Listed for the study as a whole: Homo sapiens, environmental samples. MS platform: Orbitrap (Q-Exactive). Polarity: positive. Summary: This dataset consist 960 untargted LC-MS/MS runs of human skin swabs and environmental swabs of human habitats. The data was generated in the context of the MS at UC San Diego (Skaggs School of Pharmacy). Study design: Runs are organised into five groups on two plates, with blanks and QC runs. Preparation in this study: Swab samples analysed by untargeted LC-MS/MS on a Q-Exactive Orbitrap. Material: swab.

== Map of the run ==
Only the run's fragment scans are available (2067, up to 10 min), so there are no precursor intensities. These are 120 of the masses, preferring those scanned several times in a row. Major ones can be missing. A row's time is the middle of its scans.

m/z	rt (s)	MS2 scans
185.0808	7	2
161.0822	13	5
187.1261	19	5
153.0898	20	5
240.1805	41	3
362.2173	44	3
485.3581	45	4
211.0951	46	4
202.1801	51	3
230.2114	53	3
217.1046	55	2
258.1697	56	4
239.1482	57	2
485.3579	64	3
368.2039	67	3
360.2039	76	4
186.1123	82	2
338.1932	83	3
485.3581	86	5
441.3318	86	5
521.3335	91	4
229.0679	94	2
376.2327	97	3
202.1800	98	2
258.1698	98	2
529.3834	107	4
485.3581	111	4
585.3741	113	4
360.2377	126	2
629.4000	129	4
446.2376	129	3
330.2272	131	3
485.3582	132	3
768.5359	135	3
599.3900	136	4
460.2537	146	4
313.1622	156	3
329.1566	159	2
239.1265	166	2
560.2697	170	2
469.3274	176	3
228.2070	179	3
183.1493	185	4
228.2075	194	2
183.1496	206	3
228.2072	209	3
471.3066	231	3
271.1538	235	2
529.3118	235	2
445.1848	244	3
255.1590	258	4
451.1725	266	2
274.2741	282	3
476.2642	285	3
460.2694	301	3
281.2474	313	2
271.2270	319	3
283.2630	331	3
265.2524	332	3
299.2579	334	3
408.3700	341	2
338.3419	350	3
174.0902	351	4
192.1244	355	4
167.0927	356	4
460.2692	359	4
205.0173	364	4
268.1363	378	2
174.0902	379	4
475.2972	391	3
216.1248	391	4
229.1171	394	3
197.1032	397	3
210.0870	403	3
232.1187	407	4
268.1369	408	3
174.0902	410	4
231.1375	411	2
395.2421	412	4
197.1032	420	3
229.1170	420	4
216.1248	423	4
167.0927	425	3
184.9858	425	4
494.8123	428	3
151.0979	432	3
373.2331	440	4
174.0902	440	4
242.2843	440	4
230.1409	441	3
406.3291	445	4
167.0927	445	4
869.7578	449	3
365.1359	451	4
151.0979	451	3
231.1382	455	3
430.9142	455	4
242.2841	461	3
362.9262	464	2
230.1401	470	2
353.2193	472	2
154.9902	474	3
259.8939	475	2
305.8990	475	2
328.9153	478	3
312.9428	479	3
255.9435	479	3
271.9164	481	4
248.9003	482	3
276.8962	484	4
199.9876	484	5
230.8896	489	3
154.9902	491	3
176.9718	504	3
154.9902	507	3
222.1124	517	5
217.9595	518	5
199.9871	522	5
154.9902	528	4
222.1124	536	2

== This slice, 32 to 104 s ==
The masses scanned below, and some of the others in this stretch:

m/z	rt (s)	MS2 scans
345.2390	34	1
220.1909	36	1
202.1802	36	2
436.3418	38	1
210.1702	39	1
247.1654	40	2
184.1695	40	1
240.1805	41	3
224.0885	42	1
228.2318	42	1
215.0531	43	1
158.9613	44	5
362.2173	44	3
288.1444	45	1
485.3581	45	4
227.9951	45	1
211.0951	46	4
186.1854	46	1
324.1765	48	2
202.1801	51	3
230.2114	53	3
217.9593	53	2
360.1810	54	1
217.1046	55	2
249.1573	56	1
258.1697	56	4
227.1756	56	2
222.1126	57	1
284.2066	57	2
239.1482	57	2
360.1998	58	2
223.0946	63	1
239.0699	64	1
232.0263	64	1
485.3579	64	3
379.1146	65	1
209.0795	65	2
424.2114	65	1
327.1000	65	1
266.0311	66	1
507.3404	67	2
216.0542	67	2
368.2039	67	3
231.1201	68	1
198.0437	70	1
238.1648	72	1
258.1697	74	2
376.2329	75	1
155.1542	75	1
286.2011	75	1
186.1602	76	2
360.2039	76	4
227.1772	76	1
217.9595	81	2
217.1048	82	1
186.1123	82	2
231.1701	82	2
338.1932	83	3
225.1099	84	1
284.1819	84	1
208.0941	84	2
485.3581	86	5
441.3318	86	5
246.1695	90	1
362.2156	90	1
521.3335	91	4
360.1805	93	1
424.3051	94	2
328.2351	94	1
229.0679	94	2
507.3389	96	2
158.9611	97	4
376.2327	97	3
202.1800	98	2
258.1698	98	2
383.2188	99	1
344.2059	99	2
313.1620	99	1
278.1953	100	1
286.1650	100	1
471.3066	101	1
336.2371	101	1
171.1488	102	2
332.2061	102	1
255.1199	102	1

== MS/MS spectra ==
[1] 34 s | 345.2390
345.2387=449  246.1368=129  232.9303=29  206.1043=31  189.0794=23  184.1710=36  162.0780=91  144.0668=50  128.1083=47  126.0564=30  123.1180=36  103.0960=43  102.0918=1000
Ion C17H33N2O5+, likely [M+H]+ of C17H32N2O5; structure open.
Assigned peaks: 102.0918 C5H12NO+; 144.0668 C6H10NO3+; 345.2387 precursor
Possible structures for C17H32N2O5 [M+H]+ (probability): 0.15 CC1(C)CC(OC(=O)CCC(=O)OCCN)CC(C)(C)N1CCO (in silico); 0.85 not listed

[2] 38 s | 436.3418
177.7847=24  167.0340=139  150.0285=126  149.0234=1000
Ion C26H46NO4+, likely [M+NH4]+ of C26H42O4; structure open.
Assigned peaks: 149.0234 C8H5O3+; 167.0340 C8H7O4+
Possible structures for C26H42O4 [M+NH4]+ (probability): 0.10 Dinonyl phthalate, CCCCCCCCCOC(=O)c1ccccc1C(=O)OCCCCCCCCC; 0.03 dinonan-2-yl benzene-1,3-dicarboxylate, CCCCCCCC(C)OC(=O)c1cccc(C(=O)OC(C)CCCCCCC)c1; 0.03 Di(2,6-dimethyl-4-heptyl) phthalate, CC(C)CC(CC(C)C)OC(=O)c1ccccc1C(=O)OC(CC(C)C)CC(C)C; 0.84 not listed

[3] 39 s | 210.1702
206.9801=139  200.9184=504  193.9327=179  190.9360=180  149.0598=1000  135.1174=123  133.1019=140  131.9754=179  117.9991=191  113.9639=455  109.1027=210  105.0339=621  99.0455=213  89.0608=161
Unknown.

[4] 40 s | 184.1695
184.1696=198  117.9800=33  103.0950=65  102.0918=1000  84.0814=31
Ion C11H22NO+, likely [M+H]+ of C11H21NO; structure open.
Assigned peaks: 102.0918 C5H12NO+ loss of C6H10; 184.1696 precursor

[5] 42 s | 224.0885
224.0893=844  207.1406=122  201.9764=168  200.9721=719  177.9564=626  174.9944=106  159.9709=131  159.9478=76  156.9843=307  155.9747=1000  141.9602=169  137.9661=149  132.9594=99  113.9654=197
Ion formula C9H15NNaO4+; adduct and structure open. This ion alone may not settle the call. Much of the strong signal is not assigned to this ion.

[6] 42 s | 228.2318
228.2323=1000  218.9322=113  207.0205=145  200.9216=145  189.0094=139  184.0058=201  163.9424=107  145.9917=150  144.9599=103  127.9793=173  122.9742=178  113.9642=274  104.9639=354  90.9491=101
Tentative composition C14H30NO+. This scan alone may not settle the call. Much of the strong signal is not assigned to this ion.

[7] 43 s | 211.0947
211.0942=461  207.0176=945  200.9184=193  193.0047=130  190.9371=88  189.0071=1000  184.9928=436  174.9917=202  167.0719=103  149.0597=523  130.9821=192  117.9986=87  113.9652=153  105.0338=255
Tentative composition C9H16NaO4+. This scan alone may not settle the call. Much of the strong signal is not assigned to this ion.

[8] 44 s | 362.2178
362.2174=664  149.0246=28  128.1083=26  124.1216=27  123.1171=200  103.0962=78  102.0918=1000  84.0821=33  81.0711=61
Ranked ion formulas (unconfirmed): C17H32NO7+ 0.35. By mass alone: 102.0918 C5H12NO+.

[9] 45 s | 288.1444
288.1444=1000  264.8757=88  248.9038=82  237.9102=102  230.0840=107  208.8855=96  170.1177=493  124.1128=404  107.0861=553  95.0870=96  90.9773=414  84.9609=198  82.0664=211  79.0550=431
Ion C13H22NO6+, likely [M+H]+ of C13H21NO6; structure open. Class: Carboxylic acids and derivatives. This scan alone may not settle the call.
Assigned peaks: 79.0550 C6H7+; 107.0861 C8H11+ loss of C5H11NO6; 124.1128 C8H14N+ loss of C5H8O6; 170.1177 C9H16NO2+ loss of C4H6O4; 288.1444 precursor

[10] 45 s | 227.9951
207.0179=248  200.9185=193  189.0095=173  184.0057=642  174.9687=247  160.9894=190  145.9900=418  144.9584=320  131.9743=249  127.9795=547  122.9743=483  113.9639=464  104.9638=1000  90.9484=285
Likely inorganic or metal-containing ion.

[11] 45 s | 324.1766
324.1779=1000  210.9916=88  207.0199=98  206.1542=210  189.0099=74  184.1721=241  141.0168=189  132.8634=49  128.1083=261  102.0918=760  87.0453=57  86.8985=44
Tentatively CC1(C)CC(OC(=O)CCC(=O)O)CC(C)(C)N1CCO (C15H27NO5, [M+Na]+).
Assigned peaks: 102.0918 C5H12NO+; 128.1083 C7H14NO+ loss of C8H13NaO4; 141.0168 C4H6NaO4+ loss of C11H21NO; 206.1542 C13H20NO+; 324.1779 precursor
Possible structures for C15H27NO5 [M+Na]+ (probability): 0.51 CC1(C)CC(OC(=O)CCC(=O)O)CC(C)(C)N1CCO; 0.49 not listed

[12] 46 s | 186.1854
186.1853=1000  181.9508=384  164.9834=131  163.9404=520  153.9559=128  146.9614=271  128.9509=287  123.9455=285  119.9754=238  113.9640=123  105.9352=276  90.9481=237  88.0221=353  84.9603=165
Likely inorganic or metal-containing ion.

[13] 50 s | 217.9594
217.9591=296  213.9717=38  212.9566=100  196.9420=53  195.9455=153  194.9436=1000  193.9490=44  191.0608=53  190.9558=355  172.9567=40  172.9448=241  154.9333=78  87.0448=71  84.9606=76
Likely inorganic or metal-containing ion.

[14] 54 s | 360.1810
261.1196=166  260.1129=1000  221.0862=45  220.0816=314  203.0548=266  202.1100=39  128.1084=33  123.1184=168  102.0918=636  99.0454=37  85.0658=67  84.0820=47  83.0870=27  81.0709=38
Tentative composition C20H26NO5+. This scan alone may not settle the call. Much of the strong signal is not assigned to this ion.

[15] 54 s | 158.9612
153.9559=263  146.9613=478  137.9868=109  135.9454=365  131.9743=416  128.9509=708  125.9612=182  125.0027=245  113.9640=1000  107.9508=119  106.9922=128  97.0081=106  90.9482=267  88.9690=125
Likely inorganic or metal-containing ion.

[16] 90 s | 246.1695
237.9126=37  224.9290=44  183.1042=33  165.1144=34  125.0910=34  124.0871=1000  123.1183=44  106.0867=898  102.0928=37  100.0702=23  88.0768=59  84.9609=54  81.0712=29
Ion formula C12H24NO4+; adduct and structure open. This scan alone may not settle the call.

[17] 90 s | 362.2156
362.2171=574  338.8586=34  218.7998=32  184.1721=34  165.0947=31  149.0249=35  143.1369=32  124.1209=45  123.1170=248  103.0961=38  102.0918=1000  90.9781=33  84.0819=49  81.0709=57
Ranked ion formulas (unconfirmed): C17H32NO7+ 0.16. By mass alone: 102.0918 C5H12NO+, 81.0709 C6H9+.

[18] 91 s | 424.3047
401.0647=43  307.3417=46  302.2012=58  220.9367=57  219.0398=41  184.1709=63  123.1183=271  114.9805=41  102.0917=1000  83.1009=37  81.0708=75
Tentative composition C24H42NO5+. This ion alone may not settle the call.
Assigned peaks: 81.0708 C6H9+; 102.0917 C5H12NO+; 184.1709 C11H22NO+

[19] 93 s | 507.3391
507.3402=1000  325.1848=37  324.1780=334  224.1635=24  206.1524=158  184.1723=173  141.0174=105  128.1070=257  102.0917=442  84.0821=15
Tentative composition C26H48N2NaO6+.
Assigned peaks: 102.0917 C5H12NO+; 128.1070 C7H14NO+; 206.1524 C11H21NNaO+; 224.1635 C11H23NNaO2+; 324.1780 C15H27NNaO5+ loss of C11H21NO; 507.3402 precursor
Possible structures for C26H48N2O6 [M+Na]+ (probability): 0.46 CC1(C)CC(OC(=O)CCC(=O)OC2CC(C)(C)N(CCO)C(C)(C)C2)CC(C)(C)N1CCO; 0.54 not listed

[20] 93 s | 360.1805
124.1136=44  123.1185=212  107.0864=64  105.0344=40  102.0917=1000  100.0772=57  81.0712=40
Tentative composition C20H26NO5+. This scan alone may not settle the call.
Assigned peaks: 107.0864 C8H11+

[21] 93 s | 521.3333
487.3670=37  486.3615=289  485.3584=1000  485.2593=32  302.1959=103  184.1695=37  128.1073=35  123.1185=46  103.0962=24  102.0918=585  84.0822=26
Neutral losses: HCl to 485.3584. By mass alone: 102.0918 C5H12NO+.

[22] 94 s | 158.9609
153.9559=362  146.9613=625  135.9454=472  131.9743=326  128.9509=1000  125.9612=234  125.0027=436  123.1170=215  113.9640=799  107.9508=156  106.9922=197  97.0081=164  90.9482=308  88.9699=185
Likely inorganic or metal-containing ion.

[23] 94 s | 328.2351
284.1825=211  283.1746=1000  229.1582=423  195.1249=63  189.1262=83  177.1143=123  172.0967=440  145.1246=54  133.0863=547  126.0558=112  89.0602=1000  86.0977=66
Tentative composition C14H34NO7+. This scan alone may not settle the call.
Assigned peaks: 89.0602 C4H9O2+; 133.0863 C6H13O3+; 172.0967 C8H14NO3+; 177.1143 C11H15NO+•; 283.1746 C12H27O7+ loss of C2H7N

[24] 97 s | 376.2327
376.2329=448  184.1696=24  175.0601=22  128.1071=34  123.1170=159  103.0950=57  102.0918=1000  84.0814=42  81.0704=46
Ranked ion formulas (unconfirmed): C18H34NO7+ 0.88. By mass alone: 102.0918 C5H12NO+.

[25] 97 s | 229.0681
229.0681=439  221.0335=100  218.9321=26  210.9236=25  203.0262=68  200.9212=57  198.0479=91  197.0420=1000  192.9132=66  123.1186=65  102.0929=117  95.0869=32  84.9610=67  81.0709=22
Tentative composition C8H14NaO6+. This scan alone may not settle the call.
Assigned peaks: 197.0420 C7H10NaO5+ loss of CH4O; 229.0681 precursor

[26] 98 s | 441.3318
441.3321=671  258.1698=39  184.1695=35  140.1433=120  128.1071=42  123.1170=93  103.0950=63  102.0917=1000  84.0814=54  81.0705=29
Ion C24H45N2O5+, likely [M+H]+ of C24H44N2O5; structure open.
Assigned peaks: 84.0814 C5H10N+; 102.0917 C5H12NO+; 128.1071 C7H14NO+; 140.1433 C9H18N+; 441.3321 precursor
Possible structures for C24H44N2O5 [M+H]+ (probability): 0.16 CC1(C)CC(OC(=O)CCC(=O)OC2CC(C)(C)N(CCO)C(C)(C)C2)CC(C)(C)N1 (in silico); 0.84 not listed

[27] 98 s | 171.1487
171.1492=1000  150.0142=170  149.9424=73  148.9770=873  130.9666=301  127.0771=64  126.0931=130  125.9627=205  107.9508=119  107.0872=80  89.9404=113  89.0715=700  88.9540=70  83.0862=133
Tentative composition C9H19N2O+. Much of the strong signal is not assigned to this ion.

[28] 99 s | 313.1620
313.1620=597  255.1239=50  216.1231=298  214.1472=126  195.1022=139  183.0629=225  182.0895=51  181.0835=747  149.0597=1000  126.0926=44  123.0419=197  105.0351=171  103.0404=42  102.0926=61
Tentative composition C14H26NaO6+. This scan alone may not settle the call.
Assigned peaks: 123.0419 C5H8NaO2+ loss of C9H18O4; 149.0597 C9H9O2+; 181.0835 C8H14NaO3+ loss of C6H12O3; 183.0629 C7H12NaO4+ loss of C7H14O2; 195.1022 C11H15O3+; 313.1620 precursor

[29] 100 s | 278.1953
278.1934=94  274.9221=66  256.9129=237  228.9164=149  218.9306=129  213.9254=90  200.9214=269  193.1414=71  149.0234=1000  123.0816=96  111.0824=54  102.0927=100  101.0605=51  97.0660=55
Tentative composition C13H28NO5+. This scan alone may not settle the call.

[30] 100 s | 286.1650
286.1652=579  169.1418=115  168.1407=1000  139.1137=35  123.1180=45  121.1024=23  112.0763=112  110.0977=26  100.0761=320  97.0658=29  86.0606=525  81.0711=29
Tentative composition C14H24NO5+. This scan alone may not settle the call.

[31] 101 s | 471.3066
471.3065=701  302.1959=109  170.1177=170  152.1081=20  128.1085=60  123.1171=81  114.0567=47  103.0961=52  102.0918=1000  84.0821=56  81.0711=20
Ion C24H43N2O7+, likely [M+H]+ of C24H42N2O7; structure open.
Assigned peaks: 102.0918 C5H12NO+; 170.1177 C9H16NO2+; 302.1959 C15H28NO5+ loss of C9H15NO2; 471.3065 precursor

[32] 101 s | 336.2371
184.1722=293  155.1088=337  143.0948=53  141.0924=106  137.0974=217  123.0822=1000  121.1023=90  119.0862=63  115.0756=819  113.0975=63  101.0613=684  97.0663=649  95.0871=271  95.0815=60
Ion formula C16H34NO6+; adduct and structure open. This scan alone may not settle the call. Much of the strong signal is not assigned to this ion.

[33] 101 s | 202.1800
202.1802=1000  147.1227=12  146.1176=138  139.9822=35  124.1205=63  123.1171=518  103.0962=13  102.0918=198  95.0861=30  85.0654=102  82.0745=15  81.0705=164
[M+H]+ of C11H23NO2, probably 4-Hydroxy-1-(2-hydroxyethyl)-2,2,6,6-tetramethylpiperidine, CC1(C)CC(O)CC(C)(C)N1CCO.
Assigned peaks: 81.0705 C6H9+; 85.0654 C5H9O+ loss of C6H15NO; 95.0861 C7H11+; 102.0918 C5H12NO+ loss of C6H12O; 146.1176 C7H16NO2+ loss of C4H8; 202.1802 precursor
Possible structures for C11H23NO2 [M+H]+ (probability): 0.79 4-Hydroxy-1-(2-hydroxyethyl)-2,2,6,6-tetramethylpiperidine, CC1(C)CC(O)CC(C)(C)N1CCO; 0.05 1-(1-hydroxyethyl)-2,2,6,6-tetramethylpiperidin-4-ol, CC(O)N1C(C)(C)CC(O)CC1(C)C; 0.16 not listed

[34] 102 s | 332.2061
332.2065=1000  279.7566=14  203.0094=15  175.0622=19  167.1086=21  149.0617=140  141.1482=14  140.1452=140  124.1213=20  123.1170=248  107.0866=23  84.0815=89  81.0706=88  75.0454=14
By mass alone: 107.0866 C8H11+, 84.0815 C5H10N+, 81.0706 C6H9+. Possible markers: 84.0815 (lysine or pipecolate immonium).

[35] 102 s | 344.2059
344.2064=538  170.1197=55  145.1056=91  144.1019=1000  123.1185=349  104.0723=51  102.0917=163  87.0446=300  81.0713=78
By mass alone: 102.0917 C5H12NO+, 87.0446 C4H7O2+.

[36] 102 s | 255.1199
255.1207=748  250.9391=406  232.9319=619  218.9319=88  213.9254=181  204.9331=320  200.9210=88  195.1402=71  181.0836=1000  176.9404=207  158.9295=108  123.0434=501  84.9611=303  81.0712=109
Tentative composition C11H20NaO5+. This ion alone may not settle the call.

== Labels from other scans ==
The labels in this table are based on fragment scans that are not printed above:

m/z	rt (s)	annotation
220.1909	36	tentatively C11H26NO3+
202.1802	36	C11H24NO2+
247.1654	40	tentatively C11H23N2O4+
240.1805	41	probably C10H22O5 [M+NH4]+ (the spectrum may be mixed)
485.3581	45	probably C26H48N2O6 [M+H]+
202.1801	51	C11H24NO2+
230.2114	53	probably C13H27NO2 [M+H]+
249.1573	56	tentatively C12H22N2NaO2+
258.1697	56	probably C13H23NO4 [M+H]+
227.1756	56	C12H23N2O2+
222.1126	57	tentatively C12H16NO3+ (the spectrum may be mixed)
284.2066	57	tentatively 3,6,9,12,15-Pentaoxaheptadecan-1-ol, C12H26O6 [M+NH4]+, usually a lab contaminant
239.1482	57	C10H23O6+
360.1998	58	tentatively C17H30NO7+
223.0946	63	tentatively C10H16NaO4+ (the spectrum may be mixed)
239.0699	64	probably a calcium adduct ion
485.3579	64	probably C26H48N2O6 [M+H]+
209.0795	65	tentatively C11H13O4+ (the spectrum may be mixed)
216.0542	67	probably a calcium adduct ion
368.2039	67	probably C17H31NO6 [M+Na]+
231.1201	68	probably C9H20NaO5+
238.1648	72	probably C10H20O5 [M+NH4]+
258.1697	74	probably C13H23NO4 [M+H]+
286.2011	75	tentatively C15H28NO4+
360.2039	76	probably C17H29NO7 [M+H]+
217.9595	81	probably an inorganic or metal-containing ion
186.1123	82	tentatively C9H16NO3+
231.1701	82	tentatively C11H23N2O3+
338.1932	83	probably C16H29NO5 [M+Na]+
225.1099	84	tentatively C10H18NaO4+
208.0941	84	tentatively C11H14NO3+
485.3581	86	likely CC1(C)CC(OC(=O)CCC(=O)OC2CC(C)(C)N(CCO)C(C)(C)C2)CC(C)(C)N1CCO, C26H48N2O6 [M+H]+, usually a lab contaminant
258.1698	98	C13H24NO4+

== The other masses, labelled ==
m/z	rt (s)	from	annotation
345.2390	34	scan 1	probably C17H32N2O5 [M+H]+
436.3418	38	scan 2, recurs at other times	probably C26H42O4 [M+NH4]+ (perhaps background, or a peak's tail)
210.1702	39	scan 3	not assigned
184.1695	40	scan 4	probably C11H21NO [M+H]+
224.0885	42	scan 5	probably C9H15NNaO4+ (the spectrum may be mixed)
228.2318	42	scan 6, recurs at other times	tentatively C14H30NO+ (the spectrum may be mixed) (perhaps background, or a peak's tail)
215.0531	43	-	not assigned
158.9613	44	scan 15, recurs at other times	probably an inorganic or metal-containing ion (perhaps background, or a peak's tail)
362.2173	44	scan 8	not assigned
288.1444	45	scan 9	probably C13H21NO6 [M+H]+
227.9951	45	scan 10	probably an inorganic or metal-containing ion
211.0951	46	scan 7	tentatively C9H16NaO4+ (the spectrum may be mixed)
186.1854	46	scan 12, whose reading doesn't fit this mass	not assigned
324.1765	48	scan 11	tentatively CC1(C)CC(OC(=O)CCC(=O)O)CC(C)(C)N1CCO, C15H27NO5 [M+Na]+, usually a lab contaminant
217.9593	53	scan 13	probably an inorganic or metal-containing ion
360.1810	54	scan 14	tentatively C20H26NO5+ (the spectrum may be mixed)
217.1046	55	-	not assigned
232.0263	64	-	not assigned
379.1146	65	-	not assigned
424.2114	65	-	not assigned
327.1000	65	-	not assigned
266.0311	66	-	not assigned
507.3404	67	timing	probably [M+Na]+ of the molecule that gives 485.3579 (C26H48N2O6)
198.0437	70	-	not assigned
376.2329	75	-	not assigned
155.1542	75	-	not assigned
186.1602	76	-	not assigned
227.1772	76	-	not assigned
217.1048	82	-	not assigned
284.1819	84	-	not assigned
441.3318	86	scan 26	probably C24H44N2O5 [M+H]+
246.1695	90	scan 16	probably C12H24NO4+
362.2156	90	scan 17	not assigned
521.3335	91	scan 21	not assigned
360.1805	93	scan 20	tentatively C20H26NO5+
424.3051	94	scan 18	tentatively C24H42NO5+
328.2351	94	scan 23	tentatively C14H34NO7+
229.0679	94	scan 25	tentatively C8H14NaO6+
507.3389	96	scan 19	tentatively C26H48N2NaO6+
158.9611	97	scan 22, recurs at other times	probably an inorganic or metal-containing ion (perhaps background, or a peak's tail)
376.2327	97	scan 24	not assigned
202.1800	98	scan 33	likely 4-Hydroxy-1-(2-hydroxyethyl)-2,2,6,6-tetramethylpiperidine, C11H23NO2 [M+H]+, usually a lab contaminant
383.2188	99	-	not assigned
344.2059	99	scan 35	not assigned
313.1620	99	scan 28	tentatively C14H26NaO6+
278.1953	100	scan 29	tentatively C13H28NO5+
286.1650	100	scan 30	tentatively C14H24NO5+
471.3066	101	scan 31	probably C24H42N2O7 [M+H]+
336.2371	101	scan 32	probably C16H34NO6+ (the spectrum may be mixed)
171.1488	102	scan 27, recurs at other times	tentatively C9H19N2O+ (the spectrum may be mixed) (perhaps background, or a peak's tail)
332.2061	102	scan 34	not assigned
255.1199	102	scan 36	tentatively C11H20NaO5+

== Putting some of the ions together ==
- At 64 s, 2 masses probably come from one molecule, C26H48N2O6: 485.3579 [M+H]+ and 507.3404 [M+Na]+.